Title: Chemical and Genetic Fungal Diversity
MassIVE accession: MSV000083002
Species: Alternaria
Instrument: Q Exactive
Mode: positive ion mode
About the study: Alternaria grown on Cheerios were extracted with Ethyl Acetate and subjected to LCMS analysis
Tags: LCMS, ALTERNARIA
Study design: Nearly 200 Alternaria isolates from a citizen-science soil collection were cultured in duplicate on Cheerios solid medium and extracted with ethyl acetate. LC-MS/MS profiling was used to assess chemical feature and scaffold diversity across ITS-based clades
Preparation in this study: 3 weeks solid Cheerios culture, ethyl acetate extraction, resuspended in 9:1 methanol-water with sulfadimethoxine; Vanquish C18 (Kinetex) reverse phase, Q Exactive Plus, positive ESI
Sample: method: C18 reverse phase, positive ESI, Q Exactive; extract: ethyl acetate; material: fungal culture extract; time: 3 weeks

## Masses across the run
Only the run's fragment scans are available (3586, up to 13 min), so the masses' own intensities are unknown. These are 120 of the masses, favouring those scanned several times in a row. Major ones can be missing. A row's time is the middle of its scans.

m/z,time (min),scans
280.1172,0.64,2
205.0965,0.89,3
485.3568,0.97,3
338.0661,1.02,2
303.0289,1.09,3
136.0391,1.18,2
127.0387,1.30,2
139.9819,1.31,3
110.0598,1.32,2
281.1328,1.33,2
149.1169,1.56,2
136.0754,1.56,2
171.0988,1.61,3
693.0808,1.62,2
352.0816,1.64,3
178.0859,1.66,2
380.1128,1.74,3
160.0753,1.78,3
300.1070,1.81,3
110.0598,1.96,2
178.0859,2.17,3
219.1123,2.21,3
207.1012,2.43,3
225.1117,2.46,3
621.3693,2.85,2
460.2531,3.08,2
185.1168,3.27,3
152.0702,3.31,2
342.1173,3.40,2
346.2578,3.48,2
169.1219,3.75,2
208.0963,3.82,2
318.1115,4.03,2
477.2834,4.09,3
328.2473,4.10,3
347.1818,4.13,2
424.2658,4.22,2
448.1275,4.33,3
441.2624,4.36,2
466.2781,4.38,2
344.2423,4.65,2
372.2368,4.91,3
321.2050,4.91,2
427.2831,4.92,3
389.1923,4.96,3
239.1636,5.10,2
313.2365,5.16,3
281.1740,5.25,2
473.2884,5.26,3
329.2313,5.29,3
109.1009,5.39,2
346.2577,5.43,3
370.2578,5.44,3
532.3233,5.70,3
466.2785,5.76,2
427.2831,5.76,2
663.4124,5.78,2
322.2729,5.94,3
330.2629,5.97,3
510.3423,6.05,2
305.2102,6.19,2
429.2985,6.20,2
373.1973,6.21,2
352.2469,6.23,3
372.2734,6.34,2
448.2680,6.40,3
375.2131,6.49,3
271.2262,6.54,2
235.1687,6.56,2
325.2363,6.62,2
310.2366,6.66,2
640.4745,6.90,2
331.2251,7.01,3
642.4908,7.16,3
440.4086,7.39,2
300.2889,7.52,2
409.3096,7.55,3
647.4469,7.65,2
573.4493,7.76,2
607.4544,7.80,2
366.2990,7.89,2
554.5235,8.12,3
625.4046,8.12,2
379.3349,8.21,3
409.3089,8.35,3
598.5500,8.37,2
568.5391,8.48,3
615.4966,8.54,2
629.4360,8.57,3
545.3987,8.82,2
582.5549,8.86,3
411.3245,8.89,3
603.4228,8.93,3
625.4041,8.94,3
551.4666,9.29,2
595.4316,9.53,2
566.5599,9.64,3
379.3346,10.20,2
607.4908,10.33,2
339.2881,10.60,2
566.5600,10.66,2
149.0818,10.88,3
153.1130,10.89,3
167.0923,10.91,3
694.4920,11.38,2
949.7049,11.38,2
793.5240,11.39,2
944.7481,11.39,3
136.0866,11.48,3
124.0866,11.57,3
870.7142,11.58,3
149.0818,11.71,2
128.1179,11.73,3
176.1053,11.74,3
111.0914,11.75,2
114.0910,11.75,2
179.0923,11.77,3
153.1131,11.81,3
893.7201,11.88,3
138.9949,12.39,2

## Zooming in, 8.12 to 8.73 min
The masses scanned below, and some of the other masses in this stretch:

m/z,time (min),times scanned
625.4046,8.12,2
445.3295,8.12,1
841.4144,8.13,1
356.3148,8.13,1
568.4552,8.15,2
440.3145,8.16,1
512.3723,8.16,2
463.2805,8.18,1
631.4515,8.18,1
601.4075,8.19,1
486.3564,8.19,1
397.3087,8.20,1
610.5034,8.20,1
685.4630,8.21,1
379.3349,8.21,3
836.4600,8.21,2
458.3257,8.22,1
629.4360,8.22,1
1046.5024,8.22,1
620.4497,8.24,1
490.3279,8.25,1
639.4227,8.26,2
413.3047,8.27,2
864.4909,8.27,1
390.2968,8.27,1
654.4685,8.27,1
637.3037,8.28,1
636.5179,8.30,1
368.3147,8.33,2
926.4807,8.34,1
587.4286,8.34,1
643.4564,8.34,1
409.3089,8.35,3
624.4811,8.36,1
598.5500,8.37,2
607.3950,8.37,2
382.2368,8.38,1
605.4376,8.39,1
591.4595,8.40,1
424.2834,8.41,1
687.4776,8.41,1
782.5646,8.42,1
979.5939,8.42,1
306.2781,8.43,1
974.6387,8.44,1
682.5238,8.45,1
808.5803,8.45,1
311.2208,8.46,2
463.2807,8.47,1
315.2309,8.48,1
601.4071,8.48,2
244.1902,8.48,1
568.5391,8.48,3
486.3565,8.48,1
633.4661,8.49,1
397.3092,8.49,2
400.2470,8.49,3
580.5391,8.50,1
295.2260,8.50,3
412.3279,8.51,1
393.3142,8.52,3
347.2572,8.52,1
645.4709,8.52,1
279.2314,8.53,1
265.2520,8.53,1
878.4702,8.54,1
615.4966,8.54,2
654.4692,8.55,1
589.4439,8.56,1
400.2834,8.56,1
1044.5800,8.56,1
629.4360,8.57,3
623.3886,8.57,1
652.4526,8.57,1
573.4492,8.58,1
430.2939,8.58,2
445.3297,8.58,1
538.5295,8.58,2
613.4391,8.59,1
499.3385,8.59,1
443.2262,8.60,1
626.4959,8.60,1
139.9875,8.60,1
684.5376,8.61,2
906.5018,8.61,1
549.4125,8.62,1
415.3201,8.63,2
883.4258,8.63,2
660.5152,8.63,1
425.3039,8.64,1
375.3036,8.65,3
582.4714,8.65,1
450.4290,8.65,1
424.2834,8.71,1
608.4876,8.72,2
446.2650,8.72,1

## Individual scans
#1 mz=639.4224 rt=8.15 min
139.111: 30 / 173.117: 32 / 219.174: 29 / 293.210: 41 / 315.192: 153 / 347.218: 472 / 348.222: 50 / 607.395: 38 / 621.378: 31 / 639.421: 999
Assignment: Likely formula C37H60O7 ([M+Na]+, ion C37H60NaO7+). (p = 0.79).
Assigned peaks:
139.111 = C9H15O+
173.117 = C9H17O3+
219.174 = C15H23O+
293.210 = C18H29O3+
315.192 = C18H28NaO3+
347.218 = C19H32NaO4+
607.395 = C36H56NaO6+
639.421 = precursor

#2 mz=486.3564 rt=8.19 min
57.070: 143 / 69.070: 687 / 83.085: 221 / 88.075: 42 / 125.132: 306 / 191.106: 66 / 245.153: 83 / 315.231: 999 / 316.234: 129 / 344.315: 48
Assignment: Ion formula probably C30H48NO4+. (p = 0.81).
Assigned peaks:
57.070 = C4H9+
69.070 = C5H9+
83.085 = C6H11+
125.132 = C9H17+
191.106 = C12H15O2+
245.153 = C16H21O2+
315.231 = C21H31O2+
344.315 = C20H42NO3+

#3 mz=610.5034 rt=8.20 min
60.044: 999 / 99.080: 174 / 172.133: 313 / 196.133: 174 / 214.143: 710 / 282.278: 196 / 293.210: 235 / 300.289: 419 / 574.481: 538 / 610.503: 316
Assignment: Tentatively the lipid Cer 36:3;O5 (C36H67NO6, [M+H]+). (p = 0.82).
Assigned peaks:
60.044 = C2H6NO+
99.080 = C6H11O+
172.133 = C9H18NO2+
196.133 = C11H18NO2+
214.143 = C11H20NO3+
282.278 = C18H36NO+
293.210 = C18H29O3+
300.289 = C18H38NO2+
574.481 = C36H64NO4+
610.503 = precursor

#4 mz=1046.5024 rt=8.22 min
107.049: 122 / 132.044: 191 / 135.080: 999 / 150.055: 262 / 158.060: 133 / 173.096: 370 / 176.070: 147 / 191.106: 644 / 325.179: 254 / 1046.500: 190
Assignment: Likely formula C64H71NO12 ([M+H]+, ion C64H72NO12+). (p = 0.78).
Assigned peaks:
107.049 = C7H7O+
132.044 = C8H6NO+
135.080 = C9H11O+
150.055 = C8H8NO2+
158.060 = C10H8NO+
173.096 = C12H13O+
176.070 = C10H10NO2+
191.106 = C12H15O2+
325.179 = C21H25O3+
1046.500 = precursor
Structure candidates for C64H71NO12 [M+H]+, most likely first:
CC(C)(c1ccc(OCC(O)CNc2ccccc2C(=O)O)cc1)c1ccc(OCC(O)COc2ccc(C(C)(C)c3ccc(OCC(O)COc4ccc(C(C)(C)c5ccc(OCC6CO6)cc5)cc4)cc3)cc2)cc1 (in silico), p=20%
none of these, p=80%

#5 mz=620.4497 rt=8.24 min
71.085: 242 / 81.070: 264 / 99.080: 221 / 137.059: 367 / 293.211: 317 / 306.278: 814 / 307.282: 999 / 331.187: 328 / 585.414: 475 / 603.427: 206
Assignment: Ion formula probably C36H62NO7+. (p = 0.78).
Assigned peaks:
71.085 = C5H11+
81.070 = C6H9+
99.080 = C6H11O+
137.059 = C8H9O2+
293.211 = C18H29O3+
306.278 = C20H36NO+
585.414 = C36H57O6+

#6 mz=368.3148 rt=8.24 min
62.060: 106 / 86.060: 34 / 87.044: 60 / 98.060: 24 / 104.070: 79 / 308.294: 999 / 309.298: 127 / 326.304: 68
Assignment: [M+H]+ of C22H41NO3; a weak lead is 2-[[(Z)-octadec-9-enoyl]amino]ethyl acetate, CCCCCCCCC=CCCCCCCCC(=O)NCCOC(C)=O or something close to it. (p = 0.62). Likely class: Fatty Acyls.
Assigned peaks:
62.060 = C2H8NO+
87.044 = C4H7O2+
104.070 = C4H10NO2+
308.294 = C20H38NO+
326.304 = C20H40NO2+

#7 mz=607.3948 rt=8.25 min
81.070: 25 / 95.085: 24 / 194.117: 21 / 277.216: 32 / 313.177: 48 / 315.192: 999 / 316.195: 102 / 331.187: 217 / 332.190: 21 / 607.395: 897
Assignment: The ion is C36H56NaO6+. (p = 0.96). Likely class: Benzene and substituted derivatives. This scan alone may not settle the call.
Assigned peaks:
313.177 = C18H26NaO3+
315.192 = C18H28NaO3+
331.187 = C18H28NaO4+
607.395 = precursor

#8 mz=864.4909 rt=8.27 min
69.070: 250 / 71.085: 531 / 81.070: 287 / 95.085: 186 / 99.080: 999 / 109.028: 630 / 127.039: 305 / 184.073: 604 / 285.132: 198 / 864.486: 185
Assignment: Low-mass fragments fit 127.039 C6H7O3+, 109.028 C6H5O2+, 99.080 C6H11O+, 95.085 C7H11+, 81.070 C6H9+, 71.085 C5H11+, 69.070 C5H9+.

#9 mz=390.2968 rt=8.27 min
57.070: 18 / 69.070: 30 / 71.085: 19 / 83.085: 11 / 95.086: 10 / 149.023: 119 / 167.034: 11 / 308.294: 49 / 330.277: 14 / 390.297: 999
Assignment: Elutes with scan 6, and the two masses fit one molecule, C22H41NO3, as [M+H]+ there and [M+Na]+ here. That would make the ion C22H41NNaO3+.
Assigned peaks:
57.070 = C4H9+
69.070 = C5H9+
71.085 = C5H11+
83.085 = C6H11+
95.086 = C7H11+
308.294 = C20H38NO+
330.277 = C20H37NNaO+
390.297 = precursor
Structure candidates for C22H41NO3 [M+Na]+, most likely first:
2-[[(Z)-octadec-9-enoyl]amino]ethyl acetate, CCCCCCCCC=CCCCCCCCC(=O)NCCOC(C)=O, p=11%
3-O-acetylspectaline, CC(=O)CCCCCCCCCCCCC1CCC(OC(C)=O)C(C)N1, p=4%
CCCCCCCCCCCCCCC=CC(COC(C)=O)NC(C)=O (in silico), p=3%
none of these, p=82%

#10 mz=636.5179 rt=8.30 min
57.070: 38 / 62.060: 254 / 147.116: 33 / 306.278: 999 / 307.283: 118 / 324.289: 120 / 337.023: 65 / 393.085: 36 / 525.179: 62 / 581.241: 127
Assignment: Ion formula probably C38H70NO6+. (p = 0.76).
Assigned peaks:
62.060 = C2H8NO+
306.278 = C20H36NO+
324.289 = C20H38NO2+

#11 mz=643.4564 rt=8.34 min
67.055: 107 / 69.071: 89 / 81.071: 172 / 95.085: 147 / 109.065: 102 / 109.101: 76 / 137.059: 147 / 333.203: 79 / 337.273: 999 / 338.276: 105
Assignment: Ion formula probably C39H63O7+. This scan alone may not settle the call. (p = 0.86).
Assigned peaks:
69.071 = C5H9+
81.071 = C6H9+
95.085 = C7H11+
109.065 = C7H9O+
109.101 = C8H13+
137.059 = C8H9O2+
337.273 = C21H37O3+

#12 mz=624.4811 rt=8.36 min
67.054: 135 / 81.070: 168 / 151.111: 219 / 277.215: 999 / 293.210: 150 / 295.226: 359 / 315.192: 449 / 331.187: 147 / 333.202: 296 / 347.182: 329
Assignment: Likely formula C36H62O7 ([M+NH4]+, ion C36H66NO7+). (p = 0.80). Likely class: Fatty Acyls. Another ion of the same compound would help confirm this.
Assigned peaks:
67.054 = C5H7+
81.070 = C6H9+
151.111 = C10H15O+
277.215 = C18H29O2+
293.210 = C18H29O3+
295.226 = C18H31O3+

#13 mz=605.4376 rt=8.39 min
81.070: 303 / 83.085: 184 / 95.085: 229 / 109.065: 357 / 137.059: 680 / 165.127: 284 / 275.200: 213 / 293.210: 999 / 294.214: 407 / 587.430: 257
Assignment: Ion formula probably C36H61O7+. Another ion of the same compound would help confirm this. (p = 0.59).
Assigned peaks:
81.070 = C6H9+
83.085 = C6H11+
95.085 = C7H11+
109.065 = C7H9O+
137.059 = C8H9O2+
165.127 = C11H17O+
275.200 = C18H27O2+
293.210 = C18H29O3+
587.430 = C36H59O6+

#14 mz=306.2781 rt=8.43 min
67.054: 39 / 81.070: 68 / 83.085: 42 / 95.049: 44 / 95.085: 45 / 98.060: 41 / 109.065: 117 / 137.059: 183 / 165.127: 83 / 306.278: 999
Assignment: Ion formula probably C20H36NO+. Another ion of the same compound would help confirm this. (p = 0.85).
Assigned peaks:
67.054 = C5H7+
81.070 = C6H9+
83.085 = C6H11+
95.049 = C6H7O+
95.085 = C7H11+
98.060 = C5H8NO+
109.065 = C7H9O+
165.127 = C11H17O+
306.278 = precursor

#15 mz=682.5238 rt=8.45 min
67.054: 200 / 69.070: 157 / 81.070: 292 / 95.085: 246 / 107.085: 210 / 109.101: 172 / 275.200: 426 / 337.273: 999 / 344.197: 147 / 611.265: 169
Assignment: Low-mass fragments fit 109.101 C8H13+, 107.085 C8H11+, 95.085 C7H11+, 81.070 C6H9+, 69.070 C5H9+, 67.054 C5H7+.

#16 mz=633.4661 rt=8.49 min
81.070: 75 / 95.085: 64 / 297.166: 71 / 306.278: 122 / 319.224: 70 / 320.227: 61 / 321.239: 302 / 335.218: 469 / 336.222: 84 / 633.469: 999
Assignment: Likely formula C36H66O7 ([M+Na]+, ion C36H66NaO7+). (p = 0.78).
Assigned peaks:
81.070 = C6H9+
95.085 = C7H11+
297.166 = C14H26NaO5+
319.224 = C18H32NaO3+
321.239 = C18H34NaO3+
335.218 = C18H32NaO4+
633.469 = precursor
Structure candidates for C36H66O7 [M+Na]+, most likely first:
CCCCCC=CCC(O)C(O)CCCCCCCC(=O)OOC(=O)CCCCCCCC=CCC(O)CCCCCC (in silico), p=15%
CCCCCCC(O)CC=CCCCCCCCC(=O)OOOC(=O)CCCCCCCC=CCC(O)CCCCCC, p=6%
none of these, p=79%

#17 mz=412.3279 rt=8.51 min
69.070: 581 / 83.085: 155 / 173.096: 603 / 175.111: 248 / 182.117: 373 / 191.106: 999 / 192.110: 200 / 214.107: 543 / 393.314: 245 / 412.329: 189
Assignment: Ion formula probably C28H43O2+. What was isolated is the M+1 isotope of that ion. (p = 0.66)

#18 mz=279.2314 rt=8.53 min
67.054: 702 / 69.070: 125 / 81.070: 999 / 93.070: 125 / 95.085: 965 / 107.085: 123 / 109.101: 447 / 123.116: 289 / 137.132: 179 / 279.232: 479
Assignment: The ion is C18H31O2+. (p = 1.00). Likely class: Fatty Acyls.
Assigned peaks:
67.054 = C5H7+
69.070 = C5H9+
81.070 = C6H9+
93.070 = C7H9+
95.085 = C7H11+
107.085 = C8H11+
109.101 = C8H13+
123.116 = C9H15+
137.132 = C10H17+
279.232 = precursor

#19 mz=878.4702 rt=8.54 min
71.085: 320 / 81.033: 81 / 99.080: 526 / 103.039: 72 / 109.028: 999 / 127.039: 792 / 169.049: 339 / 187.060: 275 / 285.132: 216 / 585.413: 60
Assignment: Likely formula C42H68O18 ([M+NH4]+, ion C42H72NO18+). (p = 0.82).
Assigned peaks:
71.085 = C5H11+
81.033 = C5H5O+
99.080 = C6H11O+
103.039 = C4H7O3+
109.028 = C6H5O2+
127.039 = C6H7O3+
169.049 = C8H9O4+
187.060 = C8H11O5+
285.132 = C14H21O6+
585.413 = C36H57O6+

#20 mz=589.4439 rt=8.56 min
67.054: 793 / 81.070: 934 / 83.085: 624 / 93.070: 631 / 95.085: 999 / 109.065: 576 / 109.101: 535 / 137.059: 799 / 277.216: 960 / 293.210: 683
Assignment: The ion is C36H61O6+. (p = 0.99).
Assigned peaks:
67.054 = C5H7+
81.070 = C6H9+
83.085 = C6H11+
93.070 = C7H9+
95.085 = C7H11+
109.065 = C7H9O+
109.101 = C8H13+
137.059 = C8H9O2+
277.216 = C18H29O2+
293.210 = C18H29O3+

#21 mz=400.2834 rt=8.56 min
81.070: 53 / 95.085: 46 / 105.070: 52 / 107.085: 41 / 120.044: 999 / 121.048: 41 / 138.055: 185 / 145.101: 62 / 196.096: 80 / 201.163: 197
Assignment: Likely formula C25H37NO3 ([M+H]+, ion C25H38NO3+). (p = 0.85). Likely class: Benzene and substituted derivatives. This scan alone may not settle the call.
Assigned peaks:
81.070 = C6H9+
95.085 = C7H11+
105.070 = C8H9+
107.085 = C8H11+
120.044 = C7H6NO+
138.055 = C7H8NO2+
145.101 = C11H13+
196.096 = C10H14NO3+
201.163 = C15H21+

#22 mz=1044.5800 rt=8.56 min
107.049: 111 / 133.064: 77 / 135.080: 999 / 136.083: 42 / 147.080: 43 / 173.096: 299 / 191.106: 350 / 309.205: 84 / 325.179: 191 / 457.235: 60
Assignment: Likely formula C63H78O12 ([M+NH4]+, ion C63H82NO12+). (p = 0.77).
Assigned peaks:
107.049 = C7H7O+
133.064 = C9H9O+
135.080 = C9H11O+
147.080 = C10H11O+
173.096 = C12H13O+
191.106 = C12H15O2+
309.205 = C18H29O4+
325.179 = C21H25O3+
457.235 = C30H33O4+

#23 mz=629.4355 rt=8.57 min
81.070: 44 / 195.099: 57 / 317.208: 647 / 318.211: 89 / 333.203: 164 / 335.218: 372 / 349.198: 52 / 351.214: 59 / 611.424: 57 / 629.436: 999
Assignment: Ion formula probably C36H62NaO7+. (p = 0.56).
Assigned peaks:
81.070 = C6H9+
195.099 = C9H16NaO3+
317.208 = C18H30NaO3+
333.203 = C18H30NaO4+
335.218 = C18H32NaO4+
349.198 = C18H30NaO5+
351.214 = C18H32NaO5+
629.436 = precursor

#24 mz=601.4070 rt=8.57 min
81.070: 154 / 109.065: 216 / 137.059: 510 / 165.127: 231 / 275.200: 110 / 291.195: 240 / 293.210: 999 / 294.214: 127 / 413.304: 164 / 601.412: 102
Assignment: Ion formula probably C36H57O7+. (p = 0.56).
Assigned peaks:
81.070 = C6H9+
109.065 = C7H9O+
137.059 = C8H9O2+
165.127 = C11H17O+
275.200 = C18H27O2+
291.195 = C18H27O3+
293.210 = C18H29O3+
413.304 = C27H41O3+
601.412 = precursor

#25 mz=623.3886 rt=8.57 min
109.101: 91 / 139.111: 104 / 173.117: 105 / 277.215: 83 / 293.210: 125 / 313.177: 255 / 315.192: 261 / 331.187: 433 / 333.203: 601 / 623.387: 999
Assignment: Low-mass fragments fit 173.117 C9H17O3+, 139.111 C9H15O+, 109.101 C8H13+.

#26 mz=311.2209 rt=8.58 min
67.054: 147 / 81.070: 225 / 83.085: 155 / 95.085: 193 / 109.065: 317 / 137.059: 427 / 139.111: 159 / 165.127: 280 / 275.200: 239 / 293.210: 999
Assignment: The ion is C18H31O4+. (p = 1.00).
Assigned peaks:
67.054 = C5H7+
81.070 = C6H9+
83.085 = C6H11+
95.085 = C7H11+
109.065 = C7H9O+
137.059 = C8H9O2+
139.111 = C9H15O+
165.127 = C11H17O+
275.200 = C18H27O2+
293.210 = C18H29O3+

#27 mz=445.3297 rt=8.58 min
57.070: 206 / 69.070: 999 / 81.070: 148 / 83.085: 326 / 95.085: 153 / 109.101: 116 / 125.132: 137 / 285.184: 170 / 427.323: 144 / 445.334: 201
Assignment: The ion is C28H45O4+. (p = 1.00).
Assigned peaks:
57.070 = C4H9+
69.070 = C5H9+
81.070 = C6H9+
83.085 = C6H11+
95.085 = C7H11+
109.101 = C8H13+
125.132 = C9H17+
285.184 = C19H25O2+
445.334 = precursor
Structure candidates for C28H44O4 [M+H]+, most likely first:
CC(C)C(C)C=CC(C)C1CCC2C1(C)CCC1C23OOC2(CC(O)CCC12C)C1OC13, p=8%
CC(C)C(C)C=CC(C)C1CCC2C1(C)CCC1C23OOC2(C=C3O)CC(O)CCC12C, p=3%
none of these, p=89%

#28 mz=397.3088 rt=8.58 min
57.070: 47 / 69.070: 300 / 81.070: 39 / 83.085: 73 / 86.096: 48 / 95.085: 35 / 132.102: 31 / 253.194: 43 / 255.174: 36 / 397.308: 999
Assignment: Low-mass fragments fit 132.102 C6H14NO2+, 95.085 C7H11+, 86.096 C5H12N+, 83.085 C6H11+, 81.070 C6H9+, 69.070 C5H9+, 57.070 C4H9+.

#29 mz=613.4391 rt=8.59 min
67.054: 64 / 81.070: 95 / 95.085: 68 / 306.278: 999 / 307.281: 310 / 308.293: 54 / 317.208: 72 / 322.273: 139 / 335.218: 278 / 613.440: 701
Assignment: Ion formula probably C33H61N2O8+. This scan alone may not settle the call. (p = 0.63).
Assigned peaks:
67.054 = C5H7+
81.070 = C6H9+
95.085 = C7H11+
306.278 = C20H36NO+
322.273 = C20H36NO2+
613.440 = precursor

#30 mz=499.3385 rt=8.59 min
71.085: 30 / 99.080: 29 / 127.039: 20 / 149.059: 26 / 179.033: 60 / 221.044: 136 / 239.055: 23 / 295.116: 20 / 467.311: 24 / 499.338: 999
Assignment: Ion formula probably C29H48NaO5+. This scan alone may not settle the call. (p = 0.72).
Assigned peaks:
71.085 = C5H11+
99.080 = C6H11O+
127.039 = C6H7O3+
149.059 = C9H9O2+
179.033 = C9H7O4+
467.311 = C28H44NaO4+
499.338 = precursor

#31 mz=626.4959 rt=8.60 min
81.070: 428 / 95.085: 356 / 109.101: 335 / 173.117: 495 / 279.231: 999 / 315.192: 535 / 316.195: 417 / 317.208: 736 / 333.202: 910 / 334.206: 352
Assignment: Low-mass fragments fit 173.117 C9H17O3+, 109.101 C8H13+, 95.085 C7H11+, 81.070 C6H9+.

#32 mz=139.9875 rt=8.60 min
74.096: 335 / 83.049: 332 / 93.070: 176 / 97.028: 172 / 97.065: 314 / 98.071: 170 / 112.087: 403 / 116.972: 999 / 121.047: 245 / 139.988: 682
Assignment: Not annotated.

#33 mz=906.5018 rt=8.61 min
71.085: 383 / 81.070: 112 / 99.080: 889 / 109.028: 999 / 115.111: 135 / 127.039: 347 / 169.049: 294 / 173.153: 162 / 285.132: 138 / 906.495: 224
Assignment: Ion formula probably C44H76NO18+. (p = 0.69).
Assigned peaks:
71.085 = C5H11+
81.070 = C6H9+
99.080 = C6H11O+
109.028 = C6H5O2+
115.111 = C7H15O+
127.039 = C6H7O3+
169.049 = C8H9O4+
173.153 = C10H21O2+
285.132 = C14H21O6+
906.495 = precursor

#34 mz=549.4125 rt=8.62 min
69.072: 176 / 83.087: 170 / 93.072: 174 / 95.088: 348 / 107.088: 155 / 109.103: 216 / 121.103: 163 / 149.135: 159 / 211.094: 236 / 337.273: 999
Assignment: Ion formula probably C33H57O6+. Much of the strong signal is not assigned to this ion.

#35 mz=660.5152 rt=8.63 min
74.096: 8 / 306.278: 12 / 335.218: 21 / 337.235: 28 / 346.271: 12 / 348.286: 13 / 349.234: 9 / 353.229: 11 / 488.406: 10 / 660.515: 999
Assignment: Low-mass fragments fit 74.096 C4H12N+.

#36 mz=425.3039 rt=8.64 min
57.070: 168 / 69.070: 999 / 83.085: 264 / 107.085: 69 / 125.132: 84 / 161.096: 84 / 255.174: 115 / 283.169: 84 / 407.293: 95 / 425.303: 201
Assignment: The ion is C28H41O3+. (p = 0.99).
Assigned peaks:
57.070 = C4H9+
69.070 = C5H9+
83.085 = C6H11+
107.085 = C8H11+
125.132 = C9H17+
161.096 = C11H13O+
255.174 = C18H23O+
283.169 = C19H23O2+
407.293 = C28H39O2+
425.303 = precursor

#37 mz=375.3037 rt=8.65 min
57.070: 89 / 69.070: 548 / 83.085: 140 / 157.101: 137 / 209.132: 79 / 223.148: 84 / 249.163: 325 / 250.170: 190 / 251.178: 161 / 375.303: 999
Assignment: The ion is C28H39+. (p = 1.00).
Assigned peaks:
57.070 = C4H9+
69.070 = C5H9+
83.085 = C6H11+
157.101 = C12H13+
209.132 = C16H17+
223.148 = C17H19+
249.163 = C19H21+
250.170 = C19H22+•
251.178 = C19H23+
375.303 = precursor

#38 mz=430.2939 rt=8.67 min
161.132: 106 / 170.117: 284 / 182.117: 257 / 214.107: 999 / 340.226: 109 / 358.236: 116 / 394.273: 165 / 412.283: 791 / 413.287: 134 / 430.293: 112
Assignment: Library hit: CCC(C)c1c(O)c(C(=O)C2C3C(C)CC(C)CC3C=CC2C2(C)OC2C)c(O)n1C; C26H39NO4; [M+H]+.
Assigned peaks:
161.132 = C12H17+
170.117 = C9H16NO2+ (*c1c(O)c(C(C)CC)n(C)c1O)
182.117 = C10H16NO2+
214.107 = C10H16NO4+
340.226 = C22H30NO2+
358.236 = C22H32NO3+ (*C1C=CC2CC(C)CC(C)C2C1C(=O)c1c(O)c(C(C)CC)n(C)c1O)
394.273 = C26H36NO2+
412.283 = C26H38NO3+
430.293 = precursor

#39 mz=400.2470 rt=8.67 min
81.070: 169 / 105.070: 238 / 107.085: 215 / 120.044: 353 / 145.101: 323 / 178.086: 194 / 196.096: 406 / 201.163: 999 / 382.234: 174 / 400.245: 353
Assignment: Tentative: Altersetin (C24H33NO4, [M+H]+), CC=CC=CC1C=CC2CC(C)CCC2C1(C)C(O)=C1C(=O)C(C(C)O)N=C1O, or a close isomer. Alternative with the same formula: CC=CC=CC1C=CC2CC(C)CCC2C1(C)C(=O)c1c(O)[nH]c(C(C)O)c1O. Compound class: Pyrrolines.
Assigned peaks:
81.070 = C6H9+
105.070 = C8H9+
107.085 = C8H11+
145.101 = C11H13+
178.086 = C10H12NO2+
196.096 = C10H14NO3+
201.163 = C15H21+
400.245 = precursor

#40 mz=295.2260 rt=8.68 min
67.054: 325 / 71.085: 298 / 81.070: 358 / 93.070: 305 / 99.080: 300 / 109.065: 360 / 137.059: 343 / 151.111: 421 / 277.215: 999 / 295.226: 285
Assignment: The ion is C18H31O3+. (p = 0.99).
Assigned peaks:
67.054 = C5H7+
71.085 = C5H11+
81.070 = C6H9+
93.070 = C7H9+
99.080 = C6H11O+
109.065 = C7H9O+
137.059 = C8H9O2+
151.111 = C10H15O+
277.215 = C18H29O2+
295.226 = precursor

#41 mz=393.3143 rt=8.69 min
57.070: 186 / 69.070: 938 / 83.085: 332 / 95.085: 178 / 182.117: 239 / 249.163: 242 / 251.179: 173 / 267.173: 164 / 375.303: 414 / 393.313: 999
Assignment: The ion is C28H41O+. (p = 0.96). Likely class: Steroids and steroid derivatives.
Assigned peaks:
57.070 = C4H9+
69.070 = C5H9+
83.085 = C6H11+
95.085 = C7H11+
249.163 = C19H21+
251.179 = C19H23+
267.173 = C19H23O+
375.303 = C28H39+
393.313 = precursor

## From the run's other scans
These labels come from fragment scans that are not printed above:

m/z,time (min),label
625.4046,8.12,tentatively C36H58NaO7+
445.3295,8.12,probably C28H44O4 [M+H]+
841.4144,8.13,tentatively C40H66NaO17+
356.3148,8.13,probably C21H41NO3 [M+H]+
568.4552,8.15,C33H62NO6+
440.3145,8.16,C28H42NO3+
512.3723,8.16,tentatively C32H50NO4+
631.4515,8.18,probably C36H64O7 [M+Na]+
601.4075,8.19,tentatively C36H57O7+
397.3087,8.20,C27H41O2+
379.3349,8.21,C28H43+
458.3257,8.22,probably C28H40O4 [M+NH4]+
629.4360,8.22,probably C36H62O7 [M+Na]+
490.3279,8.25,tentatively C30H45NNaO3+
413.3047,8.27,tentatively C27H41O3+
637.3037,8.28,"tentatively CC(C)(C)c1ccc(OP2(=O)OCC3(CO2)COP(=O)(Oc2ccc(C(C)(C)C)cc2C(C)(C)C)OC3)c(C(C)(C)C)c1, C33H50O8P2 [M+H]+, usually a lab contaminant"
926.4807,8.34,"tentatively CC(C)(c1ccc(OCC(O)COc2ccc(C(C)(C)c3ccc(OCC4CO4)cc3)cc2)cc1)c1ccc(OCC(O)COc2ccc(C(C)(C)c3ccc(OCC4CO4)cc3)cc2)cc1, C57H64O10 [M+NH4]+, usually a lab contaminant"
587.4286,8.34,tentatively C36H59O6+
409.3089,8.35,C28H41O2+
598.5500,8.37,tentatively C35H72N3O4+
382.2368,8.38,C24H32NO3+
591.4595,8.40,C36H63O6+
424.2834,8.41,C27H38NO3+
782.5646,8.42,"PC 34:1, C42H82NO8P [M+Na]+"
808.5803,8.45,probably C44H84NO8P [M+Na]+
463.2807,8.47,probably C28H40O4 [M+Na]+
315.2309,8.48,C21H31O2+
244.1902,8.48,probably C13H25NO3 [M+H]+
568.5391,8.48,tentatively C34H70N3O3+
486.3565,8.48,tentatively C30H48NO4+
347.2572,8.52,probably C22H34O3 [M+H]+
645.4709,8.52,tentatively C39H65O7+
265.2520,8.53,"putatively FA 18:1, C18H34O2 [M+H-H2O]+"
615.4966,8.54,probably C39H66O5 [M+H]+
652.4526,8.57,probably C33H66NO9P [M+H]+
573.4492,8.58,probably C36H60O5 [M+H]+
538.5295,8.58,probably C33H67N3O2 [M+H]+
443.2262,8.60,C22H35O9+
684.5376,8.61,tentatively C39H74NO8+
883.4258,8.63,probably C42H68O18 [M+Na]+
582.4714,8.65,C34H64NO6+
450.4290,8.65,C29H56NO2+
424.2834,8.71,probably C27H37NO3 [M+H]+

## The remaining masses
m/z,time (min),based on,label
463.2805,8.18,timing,probably [M+Na]+ of the molecule that gives 458.3257 (C28H40O4)
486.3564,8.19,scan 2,tentatively C30H48NO4+
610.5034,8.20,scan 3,"tentatively Cer 36:3;O5, C36H67NO6 [M+H]+"
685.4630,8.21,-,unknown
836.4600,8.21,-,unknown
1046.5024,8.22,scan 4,probably C64H71NO12 [M+H]+
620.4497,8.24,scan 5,tentatively C36H62NO7+
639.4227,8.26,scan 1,probably C37H60O7 [M+Na]+
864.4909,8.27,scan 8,unknown
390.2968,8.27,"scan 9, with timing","probably [M+Na]+ of the molecule that gives 368.3147 (tentatively 2-[[(Z)-octadec-9-enoyl]amino]ethyl acetate or an isomer), usually a lab contaminant"
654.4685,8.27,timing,probably [M+2Na-H]+ of the molecule that gives 610.5034 (tentatively Cer 36:3;O5)
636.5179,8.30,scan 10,tentatively C38H70NO6+
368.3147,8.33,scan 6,"tentatively 2-[[(Z)-octadec-9-enoyl]amino]ethyl acetate or an isomer, C22H41NO3 [M+H]+, usually a lab contaminant"
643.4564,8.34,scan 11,tentatively C39H63O7+
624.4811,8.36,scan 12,probably C36H62O7 [M+NH4]+
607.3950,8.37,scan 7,probably C36H56NaO6+
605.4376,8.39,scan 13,tentatively C36H61O7+
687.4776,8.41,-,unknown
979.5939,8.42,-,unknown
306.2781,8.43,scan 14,tentatively C20H36NO+
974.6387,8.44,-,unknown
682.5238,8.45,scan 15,unknown
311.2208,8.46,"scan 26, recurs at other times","C18H31O4+ (perhaps background, or a peak's tail)"
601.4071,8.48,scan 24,tentatively C36H57O7+
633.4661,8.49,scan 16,probably C36H66O7 [M+Na]+
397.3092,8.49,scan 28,unknown
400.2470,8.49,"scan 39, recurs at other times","tentatively Altersetin or an isomer, C24H33NO4 [M+H]+ (perhaps background, or a peak's tail)"
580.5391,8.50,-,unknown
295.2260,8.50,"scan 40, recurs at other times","C18H31O3+ (perhaps background, or a peak's tail)"
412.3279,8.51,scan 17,perhaps an isotope peak of C28H43O2+
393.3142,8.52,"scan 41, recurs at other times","C28H41O+ (perhaps background, or a peak's tail)"
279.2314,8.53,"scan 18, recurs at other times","C18H31O2+ (perhaps background, or a peak's tail)"
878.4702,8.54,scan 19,probably C42H68O18 [M+NH4]+
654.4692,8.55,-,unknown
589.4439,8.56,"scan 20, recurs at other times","C36H61O6+ (perhaps background, or a peak's tail)"
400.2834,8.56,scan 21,probably C25H37NO3 [M+H]+
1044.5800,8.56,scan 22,probably C63H78O12 [M+NH4]+
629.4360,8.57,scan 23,tentatively C36H62NaO7+
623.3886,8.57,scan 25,unknown
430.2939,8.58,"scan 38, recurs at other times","putatively CCC(C)c1c(O)c(C(=O)C2C3C(C)CC(C)CC3C=CC2C2(C)OC2C)c(O)n1C, C26H39NO4 [M+H]+ (perhaps background, or a peak's tail)"
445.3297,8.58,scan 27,C28H45O4+
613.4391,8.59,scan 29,tentatively C33H61N2O8+
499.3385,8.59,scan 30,tentatively C29H48NaO5+
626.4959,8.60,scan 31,unknown
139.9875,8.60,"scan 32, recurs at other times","unknown (perhaps background, or a peak's tail)"
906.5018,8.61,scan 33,tentatively C44H76NO18+
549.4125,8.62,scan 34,tentatively C33H57O6+ (the spectrum may be mixed)
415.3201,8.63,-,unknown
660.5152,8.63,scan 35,unknown
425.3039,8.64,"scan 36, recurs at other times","C28H41O3+ (perhaps background, or a peak's tail)"
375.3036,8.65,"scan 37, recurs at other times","C28H39+ (perhaps background, or a peak's tail)"
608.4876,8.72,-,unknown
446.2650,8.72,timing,probably [M+Na]+ of the molecule that gives 424.2834 (C27H37NO3)

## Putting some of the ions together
- At 8.20 min, 2 masses probably come from one molecule, tentatively Cer 36:3;O5 (C36H67NO6): 610.5034 [M+H]+ and 654.4685 [M+2Na-H]+.
- At 8.22 min, 2 masses probably come from one molecule, C28H40O4: 458.3257 [M+NH4]+ and 463.2805 [M+Na]+.
- At 8.33 min, 2 masses probably come from one molecule, tentatively 2-[[(Z)-octadec-9-enoyl]amino]ethyl acetate or an isomer (C22H41NO3), usually a lab contaminant: 368.3147 [M+H]+ and 390.2968 [M+Na]+.
- At 8.71 min, 2 masses probably come from one molecule, C27H37NO3: 424.2834 [M+H]+ and 446.2650 [M+Na]+.